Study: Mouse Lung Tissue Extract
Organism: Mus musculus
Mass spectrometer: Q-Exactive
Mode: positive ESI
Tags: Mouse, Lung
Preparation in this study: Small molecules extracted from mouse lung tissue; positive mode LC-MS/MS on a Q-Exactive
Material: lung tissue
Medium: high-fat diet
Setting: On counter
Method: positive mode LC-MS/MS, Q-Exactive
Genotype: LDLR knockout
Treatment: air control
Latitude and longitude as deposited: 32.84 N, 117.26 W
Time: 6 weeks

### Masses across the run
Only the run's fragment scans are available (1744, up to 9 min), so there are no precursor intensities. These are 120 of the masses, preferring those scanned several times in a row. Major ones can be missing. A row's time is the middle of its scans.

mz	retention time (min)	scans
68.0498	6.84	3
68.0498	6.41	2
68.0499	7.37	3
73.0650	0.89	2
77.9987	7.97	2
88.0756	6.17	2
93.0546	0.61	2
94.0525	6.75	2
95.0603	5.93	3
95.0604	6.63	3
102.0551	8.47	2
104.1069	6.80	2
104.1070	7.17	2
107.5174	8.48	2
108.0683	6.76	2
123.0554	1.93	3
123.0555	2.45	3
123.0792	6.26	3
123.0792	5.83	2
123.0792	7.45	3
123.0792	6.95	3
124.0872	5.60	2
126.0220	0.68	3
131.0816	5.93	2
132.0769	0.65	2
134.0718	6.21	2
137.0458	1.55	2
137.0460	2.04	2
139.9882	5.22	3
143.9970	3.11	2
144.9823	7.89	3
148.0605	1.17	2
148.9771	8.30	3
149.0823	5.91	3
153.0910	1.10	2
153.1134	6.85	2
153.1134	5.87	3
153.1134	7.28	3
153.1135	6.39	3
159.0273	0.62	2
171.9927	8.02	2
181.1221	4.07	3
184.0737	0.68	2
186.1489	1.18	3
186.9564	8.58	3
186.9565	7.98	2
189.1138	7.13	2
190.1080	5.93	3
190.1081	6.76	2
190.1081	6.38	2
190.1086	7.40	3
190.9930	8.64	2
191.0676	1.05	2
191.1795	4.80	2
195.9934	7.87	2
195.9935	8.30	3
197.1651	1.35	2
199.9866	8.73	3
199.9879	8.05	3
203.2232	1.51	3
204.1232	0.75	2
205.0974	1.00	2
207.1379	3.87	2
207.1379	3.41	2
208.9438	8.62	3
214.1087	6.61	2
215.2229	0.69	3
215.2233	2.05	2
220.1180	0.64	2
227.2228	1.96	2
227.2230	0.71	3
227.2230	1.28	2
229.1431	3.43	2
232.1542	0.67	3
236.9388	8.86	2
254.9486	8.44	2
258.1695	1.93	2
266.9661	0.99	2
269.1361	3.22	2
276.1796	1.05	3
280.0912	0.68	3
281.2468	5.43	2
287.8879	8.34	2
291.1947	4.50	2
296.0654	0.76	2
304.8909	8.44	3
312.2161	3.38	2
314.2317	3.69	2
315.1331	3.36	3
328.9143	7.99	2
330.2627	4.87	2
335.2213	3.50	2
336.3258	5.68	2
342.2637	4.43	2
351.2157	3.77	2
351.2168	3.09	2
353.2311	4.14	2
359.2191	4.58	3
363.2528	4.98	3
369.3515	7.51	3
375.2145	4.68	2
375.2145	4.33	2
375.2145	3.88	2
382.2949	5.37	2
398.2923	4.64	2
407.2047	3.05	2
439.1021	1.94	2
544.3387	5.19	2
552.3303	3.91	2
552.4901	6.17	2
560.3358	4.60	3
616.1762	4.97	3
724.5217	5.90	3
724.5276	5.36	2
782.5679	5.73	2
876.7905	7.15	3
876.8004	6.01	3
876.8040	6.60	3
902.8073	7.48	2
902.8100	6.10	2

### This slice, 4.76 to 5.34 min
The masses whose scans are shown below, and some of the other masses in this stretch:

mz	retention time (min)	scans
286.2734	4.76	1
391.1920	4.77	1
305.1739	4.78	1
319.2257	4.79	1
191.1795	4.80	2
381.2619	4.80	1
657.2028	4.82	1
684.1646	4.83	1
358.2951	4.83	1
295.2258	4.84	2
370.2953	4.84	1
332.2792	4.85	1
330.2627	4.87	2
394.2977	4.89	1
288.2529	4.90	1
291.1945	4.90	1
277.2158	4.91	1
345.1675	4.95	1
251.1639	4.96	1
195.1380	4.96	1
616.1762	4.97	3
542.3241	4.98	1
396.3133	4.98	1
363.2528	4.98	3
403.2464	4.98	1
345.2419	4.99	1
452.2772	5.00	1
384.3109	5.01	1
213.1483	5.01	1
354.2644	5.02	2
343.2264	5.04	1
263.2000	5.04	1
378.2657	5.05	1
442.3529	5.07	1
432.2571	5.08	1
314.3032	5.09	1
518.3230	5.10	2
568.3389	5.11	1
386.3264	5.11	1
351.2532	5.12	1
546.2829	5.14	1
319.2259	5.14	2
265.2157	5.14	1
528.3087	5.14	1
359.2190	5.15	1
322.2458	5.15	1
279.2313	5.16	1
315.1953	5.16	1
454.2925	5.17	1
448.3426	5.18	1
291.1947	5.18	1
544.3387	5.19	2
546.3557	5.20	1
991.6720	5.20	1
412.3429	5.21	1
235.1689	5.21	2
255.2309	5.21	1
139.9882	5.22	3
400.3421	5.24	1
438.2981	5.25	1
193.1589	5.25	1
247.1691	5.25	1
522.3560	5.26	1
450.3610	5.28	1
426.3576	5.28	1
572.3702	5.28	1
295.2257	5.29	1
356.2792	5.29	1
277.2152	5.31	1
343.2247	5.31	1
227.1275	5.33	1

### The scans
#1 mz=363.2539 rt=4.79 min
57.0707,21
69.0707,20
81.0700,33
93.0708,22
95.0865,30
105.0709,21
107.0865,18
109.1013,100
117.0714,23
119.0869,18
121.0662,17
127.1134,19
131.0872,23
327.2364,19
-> Composition C22H35O4+; not identified further. (p = 1.00).
Peaks: 57.0707 C4H9+ | 69.0707 C5H9+ | 81.0700 C6H9+ | 93.0708 C7H9+ | 95.0865 C7H11+ | 105.0709 C8H9+ | 107.0865 C8H11+ | 109.1013 C8H13+
Chance of each structure for C22H36O5 [M+H-H2O]+: 16,16-dimethyl Prostaglandin E2, CCCCC(C)(C)C(O)C=CC1C(O)CC(=O)C1CC=CCCCC(=O)O, p=0.22 | Limaprost, CCCCC(C)CC(O)C=CC1C(O)CC(=O)C1CCCCC=CC(=O)O, p=0.03 | other, p=0.75

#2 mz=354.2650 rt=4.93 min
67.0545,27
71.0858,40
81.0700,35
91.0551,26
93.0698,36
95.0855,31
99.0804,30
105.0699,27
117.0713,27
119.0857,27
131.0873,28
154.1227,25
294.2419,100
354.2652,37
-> Composition C20H36NO4+; not identified further. (p = 0.93).
Peaks: 67.0545 C5H7+ | 71.0858 C5H11+ | 81.0700 C6H9+ | 91.0551 C7H7+ | 93.0698 C7H9+ | 95.0855 C7H11+ | 99.0804 C6H11O+ | 105.0699 C8H9+ | 119.0857 C9H11+ | 154.1227 C9H16NO+ | 294.2419 C18H32NO2+ loss of C2H4O2 | 354.2652 precursor

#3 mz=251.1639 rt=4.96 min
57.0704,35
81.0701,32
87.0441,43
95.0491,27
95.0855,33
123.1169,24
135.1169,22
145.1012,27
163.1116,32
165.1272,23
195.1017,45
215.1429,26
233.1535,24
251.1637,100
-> Likely formula C15H22O3 ([M+H]+, ion C15H23O3+). (p = 0.85).
Peaks: 57.0704 C4H9+ | 81.0701 C6H9+ | 87.0441 C4H7O2+ | 95.0491 C6H7O+ | 95.0855 C7H11+ | 123.1169 C9H15+ | 135.1169 C10H15+ | 145.1012 C11H13+ | 163.1116 C11H15O+ loss of C4H8O2 | 165.1272 C11H17O+ loss of C4H6O2 | 195.1017 C11H15O3+ loss of C4H8 | 215.1429 C15H19O+ loss of 2 H2O | 233.1535 C15H21O2+ loss of H2O | 251.1637 precursor

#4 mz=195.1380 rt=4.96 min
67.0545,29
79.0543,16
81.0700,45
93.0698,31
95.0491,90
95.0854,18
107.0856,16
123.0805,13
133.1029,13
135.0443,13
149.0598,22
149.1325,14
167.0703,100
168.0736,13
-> Composition C12H19O2+; not identified further. (p = 1.00).
Peaks: 67.0545 C5H7+ | 79.0543 C6H7+ | 81.0700 C6H9+ | 93.0698 C7H9+ | 95.0491 C6H7O+ | 95.0854 C7H11+ | 107.0856 C8H11+ loss of C4H8O2 | 123.0805 C8H11O+ loss of C4H8O | 149.1325 C11H17+ loss of CH2O2

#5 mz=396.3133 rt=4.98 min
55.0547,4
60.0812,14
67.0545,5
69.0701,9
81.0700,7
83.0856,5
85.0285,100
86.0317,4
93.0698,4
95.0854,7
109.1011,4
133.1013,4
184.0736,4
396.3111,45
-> Composition C23H42NO4+; not identified further. (p = 1.00). Class: Fatty Acyls.
Peaks: 55.0547 C4H7+ | 60.0812 C3H10N+ | 67.0545 C5H7+ | 69.0701 C5H9+ | 81.0700 C6H9+ | 83.0856 C6H11+ | 85.0285 C4H5O2+ | 93.0698 C7H9+ | 95.0854 C7H11+ | 109.1011 C8H13+ | 133.1013 C10H13+ | 396.3111 precursor

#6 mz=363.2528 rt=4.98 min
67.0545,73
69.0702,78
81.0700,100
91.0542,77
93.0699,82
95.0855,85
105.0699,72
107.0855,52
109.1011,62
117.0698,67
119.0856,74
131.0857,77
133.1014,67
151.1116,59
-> Composition C22H35O4+; not identified further. (p = 1.00).
Peaks: 67.0545 C5H7+ | 69.0702 C5H9+ | 81.0700 C6H9+ | 91.0542 C7H7+ | 93.0699 C7H9+ | 95.0855 C7H11+ | 105.0699 C8H9+ | 107.0855 C8H11+ | 109.1011 C8H13+ | 117.0698 C9H9+ | 119.0856 C9H11+ | 131.0857 C10H11+ | 133.1014 C10H13+ | 151.1116 C10H15O+

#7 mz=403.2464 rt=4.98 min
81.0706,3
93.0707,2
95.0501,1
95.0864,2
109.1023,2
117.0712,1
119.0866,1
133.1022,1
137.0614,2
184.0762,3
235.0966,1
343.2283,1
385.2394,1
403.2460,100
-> Fragments with one fitting formula: 133.1022 C10H13+, 119.0866 C9H11+, 109.1023 C8H13+, 95.0864 C7H11+, 95.0501 C6H7O+, 93.0707 C7H9+, 81.0706 C6H9+. Formula: undetermined. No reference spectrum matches.

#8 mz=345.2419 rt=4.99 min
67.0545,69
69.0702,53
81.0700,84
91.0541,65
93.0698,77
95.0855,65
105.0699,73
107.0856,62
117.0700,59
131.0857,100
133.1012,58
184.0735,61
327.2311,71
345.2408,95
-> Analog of 9-hydroxy-1,4a-dimethyl-7-propan-2-yl-2,3,4,9,10,10a-hexahydrophenanthrene-1-carboxylic acid (CC(C)c1ccc2c(c1)C(O)CC1C(C)(C(=O)O)CCCC21C); mass difference +28.0313, +C2H4. Likely C22H32O3, observed as [M+H]+. The link is tentative.
Peaks: 67.0545 C5H7+ | 69.0702 C5H9+ | 81.0700 C6H9+ | 91.0541 C7H7+ | 93.0698 C7H9+ | 95.0855 C7H11+ | 105.0699 C8H9+ | 107.0856 C8H11+ | 117.0700 C9H9+ | 131.0857 C10H11+ | 133.1012 C10H13+ | 345.2408 precursor

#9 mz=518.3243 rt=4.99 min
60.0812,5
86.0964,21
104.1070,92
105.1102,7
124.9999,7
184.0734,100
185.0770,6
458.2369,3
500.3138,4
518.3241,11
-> LPC 18:3, C26H48NO7P, [M+H]+; lysophosphatidylcholine by its class-specific fragments. The chain is known only by its carbons and double bonds.
Peaks: 60.0812 C3H10N+ | 86.0964 C5H12N+ | 104.1070 C5H14NO+ | 124.9999 C2H6O4P+ | 184.0734 C5H15NO4P+ | 500.3138 C26H47NO6P+ loss of H2O | 518.3241 precursor

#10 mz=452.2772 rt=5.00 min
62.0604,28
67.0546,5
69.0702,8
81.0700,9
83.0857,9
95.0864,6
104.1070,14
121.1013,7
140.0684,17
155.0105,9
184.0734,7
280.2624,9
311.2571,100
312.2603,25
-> Composition C21H43NO7P+; not identified further. (p = 1.00). Class: Glycerophospholipids.
Peaks: 62.0604 C2H8NO+ | 67.0546 C5H7+ | 69.0702 C5H9+ | 81.0700 C6H9+ | 83.0857 C6H11+ | 95.0864 C7H11+ | 104.1070 C5H14NO+ | 121.1013 C9H13+ | 155.0105 C3H8O5P+ | 184.0734 C5H15NO4P+ | 280.2624 C18H34NO+ | 311.2571 C19H35O3+

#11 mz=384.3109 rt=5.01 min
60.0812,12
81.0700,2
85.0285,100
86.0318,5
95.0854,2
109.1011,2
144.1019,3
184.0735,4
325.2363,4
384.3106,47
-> Lipid: CAR 15:1 (C22H41NO4, [M+H]+). Double-bond position and branching are not determined.
Peaks: 60.0812 C3H10N+ | 85.0285 C4H5O2+ | 325.2363 C19H33O4+ loss of C3H9N | 384.3106 precursor

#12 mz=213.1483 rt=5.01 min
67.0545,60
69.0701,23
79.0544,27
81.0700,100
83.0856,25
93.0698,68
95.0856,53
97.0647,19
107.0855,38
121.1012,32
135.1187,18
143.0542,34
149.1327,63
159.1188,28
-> Composition C12H21O3+; not identified further. (p = 1.00).
Peaks: 67.0545 C5H7+ | 69.0701 C5H9+ | 79.0544 C6H7+ | 81.0700 C6H9+ | 83.0856 C6H11+ | 93.0698 C7H9+ | 95.0856 C7H11+ | 97.0647 C6H9O+ | 107.0855 C8H11+ | 121.1012 C9H13+ loss of C3H8O3 | 149.1327 C11H17+ loss of CH2O2 + H2O

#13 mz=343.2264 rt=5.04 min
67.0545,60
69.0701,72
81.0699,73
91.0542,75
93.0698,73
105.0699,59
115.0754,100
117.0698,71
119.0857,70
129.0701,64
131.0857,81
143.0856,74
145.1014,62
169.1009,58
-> Formula only (level 4): ion C22H31O3+; adduct uncertain.
Peaks: 67.0545 C5H7+ | 69.0701 C5H9+ | 81.0699 C6H9+ | 91.0542 C7H7+ | 93.0698 C7H9+ | 105.0699 C8H9+ | 115.0754 C6H11O2+ | 117.0698 C9H9+ | 119.0857 C9H11+ | 129.0701 C10H9+ | 131.0857 C10H11+ | 143.0856 C11H11+ | 145.1014 C11H13+ | 169.1009 C13H13+

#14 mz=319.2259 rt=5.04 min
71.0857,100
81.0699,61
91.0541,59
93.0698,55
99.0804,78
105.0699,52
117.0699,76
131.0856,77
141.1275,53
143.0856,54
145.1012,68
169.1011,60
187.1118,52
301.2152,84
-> Composition C20H31O3+; not identified further. (p = 1.00).
Peaks: 71.0857 C5H11+ | 81.0699 C6H9+ | 91.0541 C7H7+ | 93.0698 C7H9+ | 99.0804 C6H11O+ | 105.0699 C8H9+ | 117.0699 C9H9+ | 131.0856 C10H11+ | 141.1275 C9H17O+ | 143.0856 C11H11+ | 145.1012 C11H13+ | 169.1011 C13H13+ | 187.1118 C13H15O+ | 301.2152 C20H29O2+ loss of H2O

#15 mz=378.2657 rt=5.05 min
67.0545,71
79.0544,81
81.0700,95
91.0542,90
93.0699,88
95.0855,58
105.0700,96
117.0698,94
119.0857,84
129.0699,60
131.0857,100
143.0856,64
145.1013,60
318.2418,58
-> Formula only (level 4): ion C22H36NO4+; adduct uncertain.
Peaks: 67.0545 C5H7+ | 79.0544 C6H7+ | 81.0700 C6H9+ | 91.0542 C7H7+ | 93.0699 C7H9+ | 95.0855 C7H11+ | 105.0700 C8H9+ | 117.0698 C9H9+ | 119.0857 C9H11+ | 129.0699 C10H9+ | 131.0857 C10H11+ | 143.0856 C11H11+ | 145.1013 C11H13+ | 318.2418 C20H32NO2+ loss of C2H4O2

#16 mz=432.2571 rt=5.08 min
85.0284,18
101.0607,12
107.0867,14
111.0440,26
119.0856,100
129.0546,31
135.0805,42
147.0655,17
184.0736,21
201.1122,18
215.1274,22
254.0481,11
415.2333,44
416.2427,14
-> Tentative formulas, best first: C21H38NO8+, score 0.52. If right, neutral C21H34O8, [M+NH4]+. Assuming C21H38NO8+: peaks explained: 415.2333 C21H35O8+, 215.1274 C11H19O4+, 201.1122 C10H17O4+, 147.0655 C6H11O4+, 135.0805 C9H11O+, 129.0546 C6H9O3+, 119.0856 C9H11+, 111.0440 C6H7O2+, 107.0867 C8H11+, 101.0607 C5H9O2+, 85.0284 C4H5O2+. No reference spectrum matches.

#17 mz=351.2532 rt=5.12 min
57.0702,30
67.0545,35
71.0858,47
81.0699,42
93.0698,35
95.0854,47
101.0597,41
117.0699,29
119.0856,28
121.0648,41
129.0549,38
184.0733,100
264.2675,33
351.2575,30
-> Fragments with one fitting formula: 119.0856 C9H11+, 117.0699 C9H9+, 95.0854 C7H11+, 93.0698 C7H9+, 81.0699 C6H9+, 71.0858 C5H11+, 67.0545 C5H7+, 57.0702 C4H9+. Formula: undetermined. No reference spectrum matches.

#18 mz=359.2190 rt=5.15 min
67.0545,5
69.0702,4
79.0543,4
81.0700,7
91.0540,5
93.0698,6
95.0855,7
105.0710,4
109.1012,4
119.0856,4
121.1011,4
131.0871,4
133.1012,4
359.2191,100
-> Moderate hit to Canrenoic acid, CC12CCC(=O)C=C1C=CC1C2CCC2(C)C1CCC2(O)CCC(=O)O; C22H30O4 as [M+H]+. The formula is firmer than the structure.
Peaks: 67.0545 C5H7+ | 79.0543 C6H7+ | 81.0700 C6H9+ | 91.0540 C7H7+ | 93.0698 C7H9+ | 95.0855 C7H11+ | 105.0710 C8H9+ | 119.0856 C9H11+ | 121.1011 C9H13+ | 133.1012 C10H13+ | 359.2191 precursor

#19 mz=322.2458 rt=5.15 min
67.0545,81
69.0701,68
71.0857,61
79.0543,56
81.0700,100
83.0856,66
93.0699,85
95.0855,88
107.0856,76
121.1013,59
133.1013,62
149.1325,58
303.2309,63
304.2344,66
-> Mass differences fit H2O to 304.2344. Fragments with one fitting formula: 121.1013 C9H13+, 107.0856 C8H11+, 95.0855 C7H11+, 93.0699 C7H9+, 83.0856 C6H11+, 81.0700 C6H9+, 79.0543 C6H7+, 71.0857 C5H11+, 69.0701 C5H9+, 67.0545 C5H7+. Formula: undetermined. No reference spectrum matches.

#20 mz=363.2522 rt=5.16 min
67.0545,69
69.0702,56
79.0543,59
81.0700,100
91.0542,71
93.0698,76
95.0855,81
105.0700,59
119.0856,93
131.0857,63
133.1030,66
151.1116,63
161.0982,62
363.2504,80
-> Composition C22H35O4+; not identified further. (p = 1.00).
Peaks: 67.0545 C5H7+ | 69.0702 C5H9+ | 79.0543 C6H7+ | 81.0700 C6H9+ | 91.0542 C7H7+ | 93.0698 C7H9+ | 95.0855 C7H11+ | 105.0700 C8H9+ | 119.0856 C9H11+ | 131.0857 C10H11+ | 151.1116 C10H15O+ | 363.2504 precursor

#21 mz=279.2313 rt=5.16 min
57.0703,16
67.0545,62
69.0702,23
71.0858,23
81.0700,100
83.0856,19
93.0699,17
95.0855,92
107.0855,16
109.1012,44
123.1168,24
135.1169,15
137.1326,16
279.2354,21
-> Composition C18H31O2+; not identified further. (p = 1.00). Class: Fatty Acyls.
Peaks: 57.0703 C4H9+ | 67.0545 C5H7+ | 69.0702 C5H9+ | 71.0858 C5H11+ | 81.0700 C6H9+ | 83.0856 C6H11+ | 93.0699 C7H9+ | 95.0855 C7H11+ | 107.0855 C8H11+ | 109.1012 C8H13+ | 123.1168 C9H15+ | 135.1169 C10H15+ | 137.1326 C10H17+

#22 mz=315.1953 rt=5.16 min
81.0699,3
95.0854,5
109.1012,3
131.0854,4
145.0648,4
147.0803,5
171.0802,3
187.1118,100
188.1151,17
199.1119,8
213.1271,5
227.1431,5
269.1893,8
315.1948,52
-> [M+H]+, C20H26O3, CC(C)c1ccc2c(c1)C(=O)CC1C(C)(C(=O)O)CCCC21C, 1,4a-dimethyl-9-oxo-7-propan-2-yl-3,4,10,10a-tetrahydro-2H-phenanthrene-1-carboxylic acid [level 2] A positional isomer or stereoisomer could give the same spectrum. Belongs to Lipids and lipid-like molecules / Prenol lipids.
Peaks: 81.0699 C6H9+ | 109.1012 C8H13+ | 131.0854 C10H11+ | 145.0648 C10H9O+ | 147.0803 C10H11O+ | 171.0802 C12H11O+ | 187.1118 C13H15O+ | 199.1119 C14H15O+ | 213.1271 C15H17O+ | 227.1431 C16H19O+ loss of C4H8O2 | 269.1893 C19H25O+ loss of CH2O2 | 315.1948 precursor

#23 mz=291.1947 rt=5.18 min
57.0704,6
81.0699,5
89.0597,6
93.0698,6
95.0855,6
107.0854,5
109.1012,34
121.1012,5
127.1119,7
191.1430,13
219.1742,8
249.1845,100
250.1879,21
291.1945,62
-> Composition C18H27O3+; not identified further. (p = 0.97).
Peaks: 57.0704 C4H9+ | 81.0699 C6H9+ | 93.0698 C7H9+ | 95.0855 C7H11+ | 107.0854 C8H11+ | 109.1012 C8H13+ | 121.1012 C9H13+ | 127.1119 C8H15O+ | 191.1430 C13H19O+ | 219.1742 C15H23O+ loss of C3H4O2 | 249.1845 C16H25O2+ loss of C2H2O | 291.1945 precursor

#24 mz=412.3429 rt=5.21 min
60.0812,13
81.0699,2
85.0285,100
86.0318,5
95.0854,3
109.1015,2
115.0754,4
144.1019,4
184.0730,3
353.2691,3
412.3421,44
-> [M+H]+ of CAR 17:1, C24H45NO4 (rule-based lipid annotation). Double-bond position and branching are not determined.
Peaks: 60.0812 C3H10N+ | 85.0285 C4H5O2+ | 115.0754 C6H11O2+ | 412.3421 precursor

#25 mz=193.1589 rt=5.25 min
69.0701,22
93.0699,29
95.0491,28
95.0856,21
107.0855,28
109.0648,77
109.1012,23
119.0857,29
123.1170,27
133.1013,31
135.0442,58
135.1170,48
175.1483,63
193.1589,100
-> Composition C13H21O+; not identified further. (p = 1.00).
Peaks: 69.0701 C5H9+ | 93.0699 C7H9+ | 95.0491 C6H7O+ loss of C7H14 | 95.0856 C7H11+ loss of C6H10O | 107.0855 C8H11+ loss of C5H10O | 109.0648 C7H9O+ loss of C6H12 | 109.1012 C8H13+ loss of C5H8O | 119.0857 C9H11+ loss of C4H10O | 123.1170 C9H15+ loss of C4H6O | 133.1013 C10H13+ loss of C3H8O | 135.1170 C10H15+ loss of C3H6O | 175.1483 C13H19+ loss of H2O | 193.1589 precursor

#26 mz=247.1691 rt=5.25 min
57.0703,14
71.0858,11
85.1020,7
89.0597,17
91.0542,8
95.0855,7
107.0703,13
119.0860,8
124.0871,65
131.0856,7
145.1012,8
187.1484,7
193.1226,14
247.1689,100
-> Composition C16H23O2+; not identified further. (p = 0.99).
Peaks: 57.0703 C4H9+ | 71.0858 C5H11+ | 85.1020 C6H13+ | 91.0542 C7H7+ | 95.0855 C7H11+ | 119.0860 C9H11+ | 131.0856 C10H11+ | 145.1012 C11H13+ | 187.1484 C14H19+ loss of C2H4O2 | 193.1226 C12H17O2+ loss of C4H6 | 247.1689 precursor

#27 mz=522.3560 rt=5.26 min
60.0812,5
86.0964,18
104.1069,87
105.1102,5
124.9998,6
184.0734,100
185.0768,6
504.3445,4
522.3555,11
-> Level 3: LPC 18:1 | C26H52NO7P | [M+H]+. The chain is known only by its carbons and double bonds.
Peaks: 60.0812 C3H10N+ | 86.0964 C5H12N+ | 104.1069 C5H14NO+ | 124.9998 C2H6O4P+ | 184.0734 C5H15NO4P+ | 522.3555 precursor

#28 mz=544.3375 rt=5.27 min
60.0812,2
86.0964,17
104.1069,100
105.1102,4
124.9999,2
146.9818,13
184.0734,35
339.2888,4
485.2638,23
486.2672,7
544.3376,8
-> Appears at about the same time as scan 27, and the two masses fit one molecule, C26H52NO7P, as [M+H]+ there and [M+Na]+ here. Tentative: LPC 18:1 (C26H52NO7P, [M+Na]+). The chain is known only by its carbons and double bonds. Compound class: lysophosphatidylcholine.
Peaks: 86.0964 C5H12N+ | 104.1069 C5H14NO+ | 146.9818 C2H5NaO4P+ | 485.2638 C23H43NaO7P+ loss of C3H9N | 544.3376 precursor

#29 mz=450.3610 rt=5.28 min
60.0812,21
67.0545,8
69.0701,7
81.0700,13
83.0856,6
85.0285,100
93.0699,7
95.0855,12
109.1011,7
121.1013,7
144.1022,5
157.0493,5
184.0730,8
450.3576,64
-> Likely formula C27H48NO4 ([M]+, ion C27H48NO4+). (p = 0.78). Class: Fatty Acyls.
Peaks: 60.0812 C3H10N+ | 67.0545 C5H7+ | 69.0701 C5H9+ | 81.0700 C6H9+ | 83.0856 C6H11+ | 85.0285 C4H5O2+ | 93.0699 C7H9+ | 95.0855 C7H11+ | 109.1011 C8H13+ | 121.1013 C9H13+ | 144.1022 C7H14NO2+ | 157.0493 C7H9O4+ | 450.3576 precursor

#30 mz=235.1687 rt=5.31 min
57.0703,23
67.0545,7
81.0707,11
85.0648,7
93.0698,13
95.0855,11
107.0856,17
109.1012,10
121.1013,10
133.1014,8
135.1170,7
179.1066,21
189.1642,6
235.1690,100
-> Composition C15H23O2+; not identified further. (p = 1.00).
Peaks: 57.0703 C4H9+ | 67.0545 C5H7+ | 81.0707 C6H9+ | 85.0648 C5H9O+ | 93.0698 C7H9+ | 95.0855 C7H11+ | 107.0856 C8H11+ | 109.1012 C8H13+ | 121.1013 C9H13+ | 133.1014 C10H13+ | 135.1170 C10H15+ | 179.1066 C11H15O2+ loss of C4H8 | 189.1642 C14H21+ loss of CH2O2 | 235.1690 precursor

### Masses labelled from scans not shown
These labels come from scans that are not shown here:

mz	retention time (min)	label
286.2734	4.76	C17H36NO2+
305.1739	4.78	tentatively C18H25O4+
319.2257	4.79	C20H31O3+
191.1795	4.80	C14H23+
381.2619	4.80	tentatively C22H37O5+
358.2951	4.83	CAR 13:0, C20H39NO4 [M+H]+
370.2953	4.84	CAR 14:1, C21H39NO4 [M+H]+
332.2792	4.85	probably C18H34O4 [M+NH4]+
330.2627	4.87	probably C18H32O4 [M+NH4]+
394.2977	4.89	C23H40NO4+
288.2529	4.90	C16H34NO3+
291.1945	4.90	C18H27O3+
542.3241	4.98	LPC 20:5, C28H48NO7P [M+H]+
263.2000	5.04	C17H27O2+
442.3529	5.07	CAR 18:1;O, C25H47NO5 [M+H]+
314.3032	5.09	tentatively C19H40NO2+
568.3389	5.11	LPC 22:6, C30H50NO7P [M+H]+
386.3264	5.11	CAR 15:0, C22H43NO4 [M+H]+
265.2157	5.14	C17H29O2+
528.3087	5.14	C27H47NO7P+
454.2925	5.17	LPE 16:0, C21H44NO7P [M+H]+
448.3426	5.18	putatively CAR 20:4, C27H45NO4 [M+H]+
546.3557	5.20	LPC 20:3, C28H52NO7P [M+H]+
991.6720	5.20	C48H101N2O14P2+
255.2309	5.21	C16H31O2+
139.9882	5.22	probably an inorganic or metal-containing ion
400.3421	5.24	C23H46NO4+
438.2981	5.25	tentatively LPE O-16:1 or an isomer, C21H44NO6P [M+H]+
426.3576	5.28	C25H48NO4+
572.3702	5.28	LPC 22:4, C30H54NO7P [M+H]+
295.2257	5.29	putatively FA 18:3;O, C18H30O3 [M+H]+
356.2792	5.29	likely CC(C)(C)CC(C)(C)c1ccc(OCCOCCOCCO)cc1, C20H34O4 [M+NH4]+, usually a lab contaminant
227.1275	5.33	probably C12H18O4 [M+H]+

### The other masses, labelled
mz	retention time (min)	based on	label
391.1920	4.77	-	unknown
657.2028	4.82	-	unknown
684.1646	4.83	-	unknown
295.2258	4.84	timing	probably [M+H-H2O]+ of the molecule that gives 330.2627 (C18H32O4)
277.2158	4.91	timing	probably [M+H-2H2O]+ of the molecule that gives 330.2627 (C18H32O4)
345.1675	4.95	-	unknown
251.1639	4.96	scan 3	probably C15H22O3 [M+H]+
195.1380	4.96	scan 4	C12H19O2+
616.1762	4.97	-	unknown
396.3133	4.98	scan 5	C23H42NO4+
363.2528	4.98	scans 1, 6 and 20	C22H35O4+
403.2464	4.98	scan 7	unknown
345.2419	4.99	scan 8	probably C22H32O3 [M+H]+
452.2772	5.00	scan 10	C21H43NO7P+
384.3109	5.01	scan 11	CAR 15:1, C22H41NO4 [M+H]+
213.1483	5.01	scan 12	C12H21O3+
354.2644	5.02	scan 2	C20H36NO4+
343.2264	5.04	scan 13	C22H31O3+
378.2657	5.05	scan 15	C22H36NO4+
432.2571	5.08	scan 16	unknown
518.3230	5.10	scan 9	LPC 18:3, C26H48NO7P [M+H]+
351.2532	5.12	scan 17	unknown
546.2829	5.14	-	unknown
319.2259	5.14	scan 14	C20H31O3+
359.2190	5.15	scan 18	tentatively Canrenoic acid or an isomer, C22H30O4 [M+H]+
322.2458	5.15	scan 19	unknown
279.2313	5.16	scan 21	C18H31O2+
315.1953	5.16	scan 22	putatively 1,4a-dimethyl-9-oxo-7-propan-2-yl-3,4,10,10a-tetrahydro-2H-phenanthrene-1-carboxylic acid, C20H26O3 [M+H]+
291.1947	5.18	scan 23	C18H27O3+
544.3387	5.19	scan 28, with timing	probably [M+Na]+ of the molecule that gives 522.3560 (LPC 18:1)
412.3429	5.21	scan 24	CAR 17:1, C24H45NO4 [M+H]+
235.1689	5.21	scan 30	C15H23O2+
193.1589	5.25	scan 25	C13H21O+
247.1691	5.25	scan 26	C16H23O2+
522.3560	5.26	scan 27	LPC 18:1, C26H52NO7P [M+H]+
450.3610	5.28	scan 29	probably C27H48NO4 [M]+
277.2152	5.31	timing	probably [M+H-H2O]+ of the molecule that gives 295.2257 (putatively FA 18:3;O)
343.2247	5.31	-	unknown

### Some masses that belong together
- At 4.87 min, 3 masses probably come from one molecule, C18H32O4: 330.2627 [M+NH4]+, 295.2258 [M+H-H2O]+ and 277.2158 [M+H-2H2O]+.
- At 5.26 min, 2 masses probably come from one molecule, LPC 18:1 (C26H52NO7P): 522.3560 [M+H]+ and 544.3387 [M+Na]+.
- At 5.29 min, 2 masses probably come from one molecule, putatively FA 18:3;O (C18H30O3): 295.2257 [M+H]+ and 277.2152 [M+H-H2O]+.